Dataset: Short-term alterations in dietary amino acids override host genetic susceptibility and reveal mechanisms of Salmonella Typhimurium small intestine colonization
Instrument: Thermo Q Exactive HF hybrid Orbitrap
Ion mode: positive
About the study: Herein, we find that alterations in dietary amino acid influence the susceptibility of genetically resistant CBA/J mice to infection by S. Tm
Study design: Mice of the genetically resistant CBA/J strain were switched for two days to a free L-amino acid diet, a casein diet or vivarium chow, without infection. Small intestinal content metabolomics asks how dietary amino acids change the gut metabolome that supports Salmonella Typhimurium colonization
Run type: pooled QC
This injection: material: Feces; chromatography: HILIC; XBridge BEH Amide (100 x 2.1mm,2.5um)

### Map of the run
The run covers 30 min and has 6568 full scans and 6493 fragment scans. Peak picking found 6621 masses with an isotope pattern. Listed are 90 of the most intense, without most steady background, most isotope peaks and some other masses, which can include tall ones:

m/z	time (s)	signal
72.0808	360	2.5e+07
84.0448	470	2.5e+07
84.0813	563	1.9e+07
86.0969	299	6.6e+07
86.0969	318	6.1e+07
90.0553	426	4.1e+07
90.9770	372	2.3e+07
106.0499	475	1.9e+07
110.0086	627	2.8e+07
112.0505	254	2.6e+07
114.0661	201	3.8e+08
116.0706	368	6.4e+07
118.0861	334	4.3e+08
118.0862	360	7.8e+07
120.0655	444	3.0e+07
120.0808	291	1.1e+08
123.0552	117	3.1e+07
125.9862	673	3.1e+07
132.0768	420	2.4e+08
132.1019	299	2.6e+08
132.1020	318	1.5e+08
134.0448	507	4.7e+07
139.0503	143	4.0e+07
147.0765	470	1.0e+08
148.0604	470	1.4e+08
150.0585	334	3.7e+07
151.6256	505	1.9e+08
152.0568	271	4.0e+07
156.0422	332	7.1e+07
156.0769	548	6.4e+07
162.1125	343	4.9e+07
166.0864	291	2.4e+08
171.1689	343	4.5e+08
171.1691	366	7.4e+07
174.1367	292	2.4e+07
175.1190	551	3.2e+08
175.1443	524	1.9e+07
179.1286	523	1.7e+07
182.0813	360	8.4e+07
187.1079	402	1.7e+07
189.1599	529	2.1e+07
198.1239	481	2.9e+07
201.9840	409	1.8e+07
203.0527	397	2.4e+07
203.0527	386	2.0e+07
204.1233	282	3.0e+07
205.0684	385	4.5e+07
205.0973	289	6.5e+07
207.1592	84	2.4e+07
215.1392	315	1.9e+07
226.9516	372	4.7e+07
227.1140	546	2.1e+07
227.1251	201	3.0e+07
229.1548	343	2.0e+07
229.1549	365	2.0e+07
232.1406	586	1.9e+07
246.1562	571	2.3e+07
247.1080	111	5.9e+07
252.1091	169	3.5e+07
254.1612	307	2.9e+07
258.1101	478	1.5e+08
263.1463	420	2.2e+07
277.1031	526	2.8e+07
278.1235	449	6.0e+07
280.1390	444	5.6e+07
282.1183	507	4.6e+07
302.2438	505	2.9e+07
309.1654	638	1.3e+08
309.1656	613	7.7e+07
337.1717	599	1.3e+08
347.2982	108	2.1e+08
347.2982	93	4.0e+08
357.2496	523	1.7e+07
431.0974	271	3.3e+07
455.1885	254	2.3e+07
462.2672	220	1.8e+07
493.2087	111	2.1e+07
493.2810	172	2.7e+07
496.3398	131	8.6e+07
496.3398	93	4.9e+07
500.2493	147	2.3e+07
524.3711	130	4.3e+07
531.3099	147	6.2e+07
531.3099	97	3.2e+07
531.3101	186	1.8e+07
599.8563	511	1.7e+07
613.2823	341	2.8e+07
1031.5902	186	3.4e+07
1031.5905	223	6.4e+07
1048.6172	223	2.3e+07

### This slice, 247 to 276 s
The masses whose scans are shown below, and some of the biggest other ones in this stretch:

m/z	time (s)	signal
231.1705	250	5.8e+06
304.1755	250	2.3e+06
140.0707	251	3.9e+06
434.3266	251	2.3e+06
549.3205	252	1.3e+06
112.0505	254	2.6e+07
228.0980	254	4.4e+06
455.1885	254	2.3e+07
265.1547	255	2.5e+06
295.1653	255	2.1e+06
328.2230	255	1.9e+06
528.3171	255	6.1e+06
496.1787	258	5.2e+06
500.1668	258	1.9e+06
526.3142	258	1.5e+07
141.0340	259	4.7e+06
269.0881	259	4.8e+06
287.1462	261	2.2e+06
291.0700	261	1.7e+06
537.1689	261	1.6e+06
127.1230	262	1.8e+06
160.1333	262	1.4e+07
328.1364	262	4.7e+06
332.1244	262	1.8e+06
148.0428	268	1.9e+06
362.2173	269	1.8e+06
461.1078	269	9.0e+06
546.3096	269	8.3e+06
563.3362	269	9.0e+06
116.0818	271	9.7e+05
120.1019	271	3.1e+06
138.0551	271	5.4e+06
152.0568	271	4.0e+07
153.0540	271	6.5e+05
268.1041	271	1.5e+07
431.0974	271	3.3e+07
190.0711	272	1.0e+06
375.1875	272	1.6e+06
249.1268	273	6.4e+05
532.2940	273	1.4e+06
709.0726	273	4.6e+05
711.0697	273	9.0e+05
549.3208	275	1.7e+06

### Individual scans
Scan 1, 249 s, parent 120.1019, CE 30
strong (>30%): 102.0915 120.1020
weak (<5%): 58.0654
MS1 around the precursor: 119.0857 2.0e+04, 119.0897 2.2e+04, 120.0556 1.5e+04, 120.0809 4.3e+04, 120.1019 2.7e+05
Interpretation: The ion is C5H14NO2+. Class: Organonitrogen compounds.
Candidates for C5H13NO2 [M+H]+, with the chance of each: 1-hydroxy-2-(trimethylazaniumyl)ethanolate, C[N+](C)(C)CC([O-])O 0.47 | none of these 0.53
Peaks: 58.0654 C3H8N+ (loss of C2H6O2) | 102.0915 C5H12NO+ (loss of H2O) | 120.1020 C5H14NO2+ precursor

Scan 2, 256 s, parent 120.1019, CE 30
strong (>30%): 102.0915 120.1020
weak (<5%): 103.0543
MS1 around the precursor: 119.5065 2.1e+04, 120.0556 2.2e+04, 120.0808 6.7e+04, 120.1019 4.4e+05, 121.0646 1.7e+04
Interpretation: The ion is C5H14NO2+. Class: Organonitrogen compounds.
Candidates for C5H13NO2 [M+H]+, with the chance of each: 1-hydroxy-2-(trimethylazaniumyl)ethanolate, C[N+](C)(C)CC([O-])O 0.47 | none of these 0.53
Peaks: 102.0915 C5H12NO+ (loss of H2O) | 120.1020 C5H14NO2+ precursor

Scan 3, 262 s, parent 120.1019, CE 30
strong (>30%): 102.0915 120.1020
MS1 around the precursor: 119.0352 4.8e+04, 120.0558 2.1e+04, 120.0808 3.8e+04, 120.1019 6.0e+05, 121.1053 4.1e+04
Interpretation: The ion is C5H14NO2+. Class: Organonitrogen compounds.
Candidates for C5H13NO2 [M+H]+, with the chance of each: 1-hydroxy-2-(trimethylazaniumyl)ethanolate, C[N+](C)(C)CC([O-])O 0.47 | none of these 0.53
Peaks: 102.0915 C5H12NO+ (loss of H2O) | 120.1020 C5H14NO2+ precursor

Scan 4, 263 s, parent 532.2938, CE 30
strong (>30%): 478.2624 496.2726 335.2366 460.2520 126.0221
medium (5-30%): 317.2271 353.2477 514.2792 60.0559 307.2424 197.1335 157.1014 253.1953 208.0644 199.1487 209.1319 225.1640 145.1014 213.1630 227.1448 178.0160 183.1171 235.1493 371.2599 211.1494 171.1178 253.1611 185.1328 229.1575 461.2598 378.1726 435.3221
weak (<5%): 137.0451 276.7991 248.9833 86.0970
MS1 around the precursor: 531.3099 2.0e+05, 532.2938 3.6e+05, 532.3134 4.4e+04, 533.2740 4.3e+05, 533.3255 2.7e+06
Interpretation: The ion is C26H46NO8S+. Class: Steroids and steroid derivatives.
Peaks: 86.0970 C5H12N+ | 126.0221 C2H8NO3S+ | 137.0451 C4H9O5+ | 145.1014 C11H13+ | 157.1014 C12H13+ | 171.1178 C13H15+ | 183.1171 C14H15+ | 185.1328 C14H17+ | 197.1335 C15H17+ | 199.1487 C15H19+ | 208.0644 C7H14NO4S+ | 209.1319 C16H17+ | 213.1630 C16H21+ | 225.1640 C17H21+ | 235.1493 C18H19+ | 253.1953 C19H25+ | 307.2424 C23H31+ | 317.2271 C24H29+ | 335.2366 C24H31O+ | 353.2477 C24H33O2+ | 460.2520 C26H38NO4S+ | 478.2624 C26H40NO5S+ (loss of 3 H2O) | 496.2726 C26H42NO6S+ (loss of 2 H2O)

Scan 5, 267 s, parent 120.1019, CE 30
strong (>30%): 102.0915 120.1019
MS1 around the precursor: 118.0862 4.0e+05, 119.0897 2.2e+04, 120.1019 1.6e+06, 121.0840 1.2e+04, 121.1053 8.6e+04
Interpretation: The ion is C5H14NO2+. Class: Organonitrogen compounds.
Candidates for C5H13NO2 [M+H]+, with the chance of each: 1-hydroxy-2-(trimethylazaniumyl)ethanolate, C[N+](C)(C)CC([O-])O 0.47 | none of these 0.53
Peaks: 102.0915 C5H12NO+ (loss of H2O) | 120.1019 C5H14NO2+ precursor

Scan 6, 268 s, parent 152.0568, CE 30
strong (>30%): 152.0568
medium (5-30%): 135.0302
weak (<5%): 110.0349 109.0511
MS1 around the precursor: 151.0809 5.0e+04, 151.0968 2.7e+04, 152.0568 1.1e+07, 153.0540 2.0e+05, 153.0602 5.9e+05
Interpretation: The ion is C5H6N5O+. Class: Imidazopyrimidines.
Peaks: 109.0511 C4H5N4+ (loss of HNCO) | 110.0349 C4H4N3O+ (loss of CH2N2) | 135.0302 C5H3N4O+ (loss of NH3) | 152.0568 C5H6N5O+ precursor

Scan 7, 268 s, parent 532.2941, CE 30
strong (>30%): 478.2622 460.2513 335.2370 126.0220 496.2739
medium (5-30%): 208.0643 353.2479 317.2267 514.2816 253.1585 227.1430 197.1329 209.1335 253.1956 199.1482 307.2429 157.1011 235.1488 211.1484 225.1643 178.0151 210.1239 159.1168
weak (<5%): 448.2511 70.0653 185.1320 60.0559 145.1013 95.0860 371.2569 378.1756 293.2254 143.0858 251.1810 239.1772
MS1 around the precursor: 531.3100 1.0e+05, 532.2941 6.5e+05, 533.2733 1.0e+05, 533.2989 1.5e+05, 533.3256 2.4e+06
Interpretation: The ion is C26H46NO8S+. Class: Steroids and steroid derivatives.
Peaks: 70.0653 C4H8N+ | 95.0860 C7H11+ | 126.0220 C2H8NO3S+ | 143.0858 C11H11+ | 145.1013 C11H13+ | 157.1011 C12H13+ | 159.1168 C12H15+ | 185.1320 C14H17+ | 197.1329 C15H17+ | 199.1482 C15H19+ | 208.0643 C7H14NO4S+ | 209.1335 C16H17+ | 211.1484 C16H19+ | 225.1643 C17H21+ | 227.1430 C16H19O+ | 235.1488 C18H19+ | 253.1585 C18H21O+ | 253.1956 C19H25+ | 307.2429 C23H31+ | 317.2267 C24H29+ | 335.2370 C24H31O+ | 353.2479 C24H33O2+ | 448.2511 C25H38NO4S+ | 460.2513 C26H38NO4S+ | 478.2622 C26H40NO5S+ (loss of 3 H2O) | 496.2739 C26H42NO6S+ (loss of 2 H2O)

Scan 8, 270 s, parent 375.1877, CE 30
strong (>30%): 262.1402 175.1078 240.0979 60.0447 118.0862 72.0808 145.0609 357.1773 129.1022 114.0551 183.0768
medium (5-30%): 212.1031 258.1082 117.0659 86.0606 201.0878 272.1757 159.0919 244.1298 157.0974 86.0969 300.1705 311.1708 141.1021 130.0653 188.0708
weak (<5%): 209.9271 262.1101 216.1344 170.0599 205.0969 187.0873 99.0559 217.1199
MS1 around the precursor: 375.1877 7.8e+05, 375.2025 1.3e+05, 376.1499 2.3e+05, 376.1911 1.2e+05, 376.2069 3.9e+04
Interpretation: Ion C15H27N4O7+, likely [M+H]+ of C15H26N4O7; structure open. Class: Polypeptides.
Candidates for C15H26N4O7 [M+H]+, with the chance of each: CC(=O)NC(C)C(=O)NC(CO)C(=O)NCC(=O)NC(C(=O)O)C(C)C (in silico) 0.20 | none of these 0.80
Peaks: 60.0447 C2H6NO+ | 72.0808 C4H10N+ | 86.0606 C4H8NO+ | 86.0969 C5H12N+ | 99.0559 C4H7N2O+ | 114.0551 C5H8NO2+ | 117.0659 C4H9N2O2+ | 118.0862 C5H12NO2+ | 129.1022 C6H13N2O+ | 130.0653 C9H8N+ | 141.1021 C7H13N2O+ | 145.0609 C5H9N2O3+ | 157.0974 C7H13N2O2+ | 159.0919 C10H11N2+ | 170.0599 C11H8NO+ | 175.1078 C7H15N2O3+ | 183.0768 C8H11N2O3+ | 187.0873 C11H11N2O+ | 188.0708 C11H10NO2+ | 201.0878 C8H13N2O4+ | 205.0969 C11H13N2O2+ | 212.1031 C9H14N3O3+ | 216.1344 C9H18N3O3+ | 240.0979 C10H14N3O4+ | 244.1298 C10H18N3O4+ | 258.1082 C10H16N3O5+ | 262.1402 C10H20N3O5+ | 311.1708 C14H23N4O4+ (loss of CH2O2 + H2O) | 357.1773 C15H25N4O6+ (loss of H2O)

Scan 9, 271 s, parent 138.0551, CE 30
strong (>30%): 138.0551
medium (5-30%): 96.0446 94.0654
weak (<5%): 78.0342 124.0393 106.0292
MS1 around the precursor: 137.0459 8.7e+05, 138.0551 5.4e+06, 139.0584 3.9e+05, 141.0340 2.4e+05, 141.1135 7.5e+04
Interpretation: The ion is C7H8NO2+. Class: Pyridines and derivatives.
Peaks: 78.0342 C5H4N+ (loss of C2H4O2) | 94.0654 C6H8N+ (loss of CO2) | 96.0446 C5H6NO+ (loss of C2H2O) | 106.0292 C6H4NO+ (loss of CH4O) | 124.0393 C6H6NO2+ (loss of CH2) | 138.0551 C7H8NO2+ precursor

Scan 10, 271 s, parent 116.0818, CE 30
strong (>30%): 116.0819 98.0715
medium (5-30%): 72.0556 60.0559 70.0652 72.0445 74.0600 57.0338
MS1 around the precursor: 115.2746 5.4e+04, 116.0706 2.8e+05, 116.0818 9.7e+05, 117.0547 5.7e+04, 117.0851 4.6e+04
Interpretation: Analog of 3-Guanidinopropionic acid (N=C(N)NCCC(=O)O); mass difference -15.9949, -O. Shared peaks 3, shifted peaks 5. Ion C4H10N3O+, neutral C4H9N3O. The formula is firmer than the structure.
Peaks: 57.0338 C3H5O+ (loss of CH5N3) | 72.0445 C3H6NO+ (loss of CH4N2) | 74.0600 C3H8NO+ (loss of CH2N2) | 98.0715 C4H8N3+ (loss of H2O) | 116.0819 C4H10N3O+ precursor

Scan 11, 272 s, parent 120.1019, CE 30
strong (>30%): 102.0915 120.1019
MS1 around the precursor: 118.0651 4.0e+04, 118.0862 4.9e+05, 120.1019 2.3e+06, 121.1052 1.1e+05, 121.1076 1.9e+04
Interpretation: The ion is C5H14NO2+. Class: Organonitrogen compounds.
Candidates for C5H13NO2 [M+H]+, with the chance of each: 1-hydroxy-2-(trimethylazaniumyl)ethanolate, C[N+](C)(C)CC([O-])O 0.47 | none of these 0.53
Peaks: 102.0915 C5H12NO+ (loss of H2O) | 120.1019 C5H14NO2+ precursor

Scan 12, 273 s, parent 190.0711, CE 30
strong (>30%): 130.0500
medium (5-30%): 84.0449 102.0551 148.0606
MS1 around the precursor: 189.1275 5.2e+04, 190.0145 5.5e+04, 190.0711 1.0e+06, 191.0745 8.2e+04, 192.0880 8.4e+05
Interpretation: Level 2: N-acetyl-dl-glutamic acid | C7H11NO5 | [M+H]+ | C(C)(O)=NC(CCC(=O)O)C(=O)O. Belongs to Carboxylic acids and derivatives.
Peaks: 84.0449 C4H6NO+ | 102.0551 C4H8NO2+ (loss of C3H4O3) | 130.0500 C5H8NO3+ (loss of C2H4O2) | 148.0606 C5H10NO4+ (loss of C2H2O)

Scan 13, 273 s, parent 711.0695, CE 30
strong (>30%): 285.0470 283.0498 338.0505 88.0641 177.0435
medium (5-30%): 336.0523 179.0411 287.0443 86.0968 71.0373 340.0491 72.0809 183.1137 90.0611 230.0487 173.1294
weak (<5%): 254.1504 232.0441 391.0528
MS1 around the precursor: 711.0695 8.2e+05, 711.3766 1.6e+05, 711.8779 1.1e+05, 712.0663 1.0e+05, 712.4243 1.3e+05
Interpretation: Small ions: 86.0968 C5H12N+, 72.0809 C4H10N+.

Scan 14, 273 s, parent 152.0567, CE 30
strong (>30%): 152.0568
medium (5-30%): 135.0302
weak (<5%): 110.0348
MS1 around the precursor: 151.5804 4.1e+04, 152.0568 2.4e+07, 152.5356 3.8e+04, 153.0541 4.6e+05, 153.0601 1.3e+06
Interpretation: The ion is C5H6N5O+. Class: Imidazopyrimidines.
Peaks: 110.0348 C4H4N3O+ (loss of CH2N2) | 135.0302 C5H3N4O+ (loss of NH3) | 152.0568 C5H6N5O+ precursor

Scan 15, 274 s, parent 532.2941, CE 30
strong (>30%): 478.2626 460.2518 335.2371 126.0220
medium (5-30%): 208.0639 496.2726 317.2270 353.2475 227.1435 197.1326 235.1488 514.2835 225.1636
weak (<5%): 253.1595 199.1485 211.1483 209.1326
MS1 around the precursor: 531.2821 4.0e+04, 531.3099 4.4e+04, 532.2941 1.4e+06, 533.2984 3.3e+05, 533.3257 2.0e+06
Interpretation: The ion is C26H46NO8S+. Class: Steroids and steroid derivatives.
Peaks: 126.0220 C2H8NO3S+ | 197.1326 C15H17+ | 199.1485 C15H19+ | 208.0639 C7H14NO4S+ | 209.1326 C16H17+ | 211.1483 C16H19+ | 225.1636 C17H21+ | 227.1435 C16H19O+ | 235.1488 C18H19+ | 253.1595 C18H21O+ | 317.2270 C24H29+ | 335.2371 C24H31O+ | 353.2475 C24H33O2+ | 460.2518 C26H38NO4S+ | 478.2626 C26H40NO5S+ (loss of 3 H2O) | 496.2726 C26H42NO6S+ (loss of 2 H2O) | 514.2835 C26H44NO7S+ (loss of H2O)

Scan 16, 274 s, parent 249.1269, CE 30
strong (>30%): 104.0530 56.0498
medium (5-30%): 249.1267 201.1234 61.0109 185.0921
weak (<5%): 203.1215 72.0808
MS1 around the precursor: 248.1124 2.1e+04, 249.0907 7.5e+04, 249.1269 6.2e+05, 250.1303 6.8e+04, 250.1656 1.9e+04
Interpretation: C10H20N2O3S, seen as [M+H]+. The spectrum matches met-val, CSCCC(N)C(=O)NC(C(=O)O)C(C)C (MSI level 2). Stereochemistry is not determined. Compound class: Carboxylic acids and derivatives.
Peaks: 56.0498 C3H6N+ | 61.0109 C2H5S+ | 72.0808 C4H10N+ valine immonium | 104.0530 C4H10NS+ | 201.1234 C9H17N2O3+ (loss of CH4S) | 203.1215 C9H19N2OS+ (loss of CH2O2) | 249.1267 C10H21N2O3S+ precursor

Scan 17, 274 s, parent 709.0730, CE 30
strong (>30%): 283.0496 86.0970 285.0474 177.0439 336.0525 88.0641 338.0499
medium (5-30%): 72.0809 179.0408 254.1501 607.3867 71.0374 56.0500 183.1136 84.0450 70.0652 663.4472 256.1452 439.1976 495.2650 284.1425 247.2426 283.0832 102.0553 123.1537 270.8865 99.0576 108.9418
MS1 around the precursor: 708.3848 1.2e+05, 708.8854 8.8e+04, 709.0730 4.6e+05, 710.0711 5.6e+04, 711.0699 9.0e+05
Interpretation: Small ions: 102.0553 C4H8NO2+, 86.0970 C5H12N+, 72.0809 C4H10N+, 70.0652 C4H8N+, 56.0500 C3H6N+.

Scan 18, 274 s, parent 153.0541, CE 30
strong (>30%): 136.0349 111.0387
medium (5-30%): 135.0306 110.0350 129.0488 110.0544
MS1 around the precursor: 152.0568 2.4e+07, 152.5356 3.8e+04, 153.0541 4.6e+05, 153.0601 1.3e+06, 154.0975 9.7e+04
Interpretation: Small ions: 110.0350 C4H4N3O+. The spectrum may be mixed.

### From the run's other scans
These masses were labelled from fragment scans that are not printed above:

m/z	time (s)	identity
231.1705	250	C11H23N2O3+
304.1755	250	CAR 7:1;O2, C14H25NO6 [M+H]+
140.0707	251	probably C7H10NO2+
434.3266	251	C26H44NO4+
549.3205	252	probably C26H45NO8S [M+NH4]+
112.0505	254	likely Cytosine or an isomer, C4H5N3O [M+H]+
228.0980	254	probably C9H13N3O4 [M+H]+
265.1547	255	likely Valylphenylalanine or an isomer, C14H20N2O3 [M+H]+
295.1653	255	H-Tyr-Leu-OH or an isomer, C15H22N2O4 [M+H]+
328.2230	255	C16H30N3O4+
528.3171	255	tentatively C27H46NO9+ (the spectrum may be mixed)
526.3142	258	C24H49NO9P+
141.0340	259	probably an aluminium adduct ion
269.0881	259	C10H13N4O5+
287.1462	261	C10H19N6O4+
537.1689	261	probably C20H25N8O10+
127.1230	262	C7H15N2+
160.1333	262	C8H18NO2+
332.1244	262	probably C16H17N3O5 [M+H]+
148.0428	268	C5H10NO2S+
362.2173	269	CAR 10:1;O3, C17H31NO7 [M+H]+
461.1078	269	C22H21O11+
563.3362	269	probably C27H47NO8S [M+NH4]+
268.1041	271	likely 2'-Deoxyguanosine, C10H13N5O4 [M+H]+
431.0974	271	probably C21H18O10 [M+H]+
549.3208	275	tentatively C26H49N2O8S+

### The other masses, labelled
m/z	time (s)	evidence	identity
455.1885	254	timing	probably [2M+H]+ of the molecule that gives 228.0980 (C9H13N3O4)
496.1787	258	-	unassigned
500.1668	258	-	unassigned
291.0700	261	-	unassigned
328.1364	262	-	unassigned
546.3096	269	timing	probably [M+H]+ of the molecule that gives 563.3362 (C27H47NO8S)
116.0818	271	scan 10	C4H10N3O+
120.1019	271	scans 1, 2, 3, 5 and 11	C5H14NO2+
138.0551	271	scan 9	C7H8NO2+
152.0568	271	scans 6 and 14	C5H6N5O+
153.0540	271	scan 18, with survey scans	probably an isotope peak of 152.0568
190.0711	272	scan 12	putatively N-acetyl-dl-glutamic acid, C7H11NO5 [M+H]+
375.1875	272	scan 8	probably C15H26N4O7 [M+H]+
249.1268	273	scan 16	putatively met-val, C10H20N2O3S [M+H]+
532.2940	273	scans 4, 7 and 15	C26H46NO8S+
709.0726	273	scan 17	unassigned
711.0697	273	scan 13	unassigned

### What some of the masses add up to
- At 254 s, 2 masses probably come from one molecule, C9H13N3O4: 228.0980 [M+H]+ and 455.1885 [2M+H]+.
- At 269 s, 2 masses probably come from one molecule, C27H47NO8S: 563.3362 [M+NH4]+ and 546.3096 [M+H]+.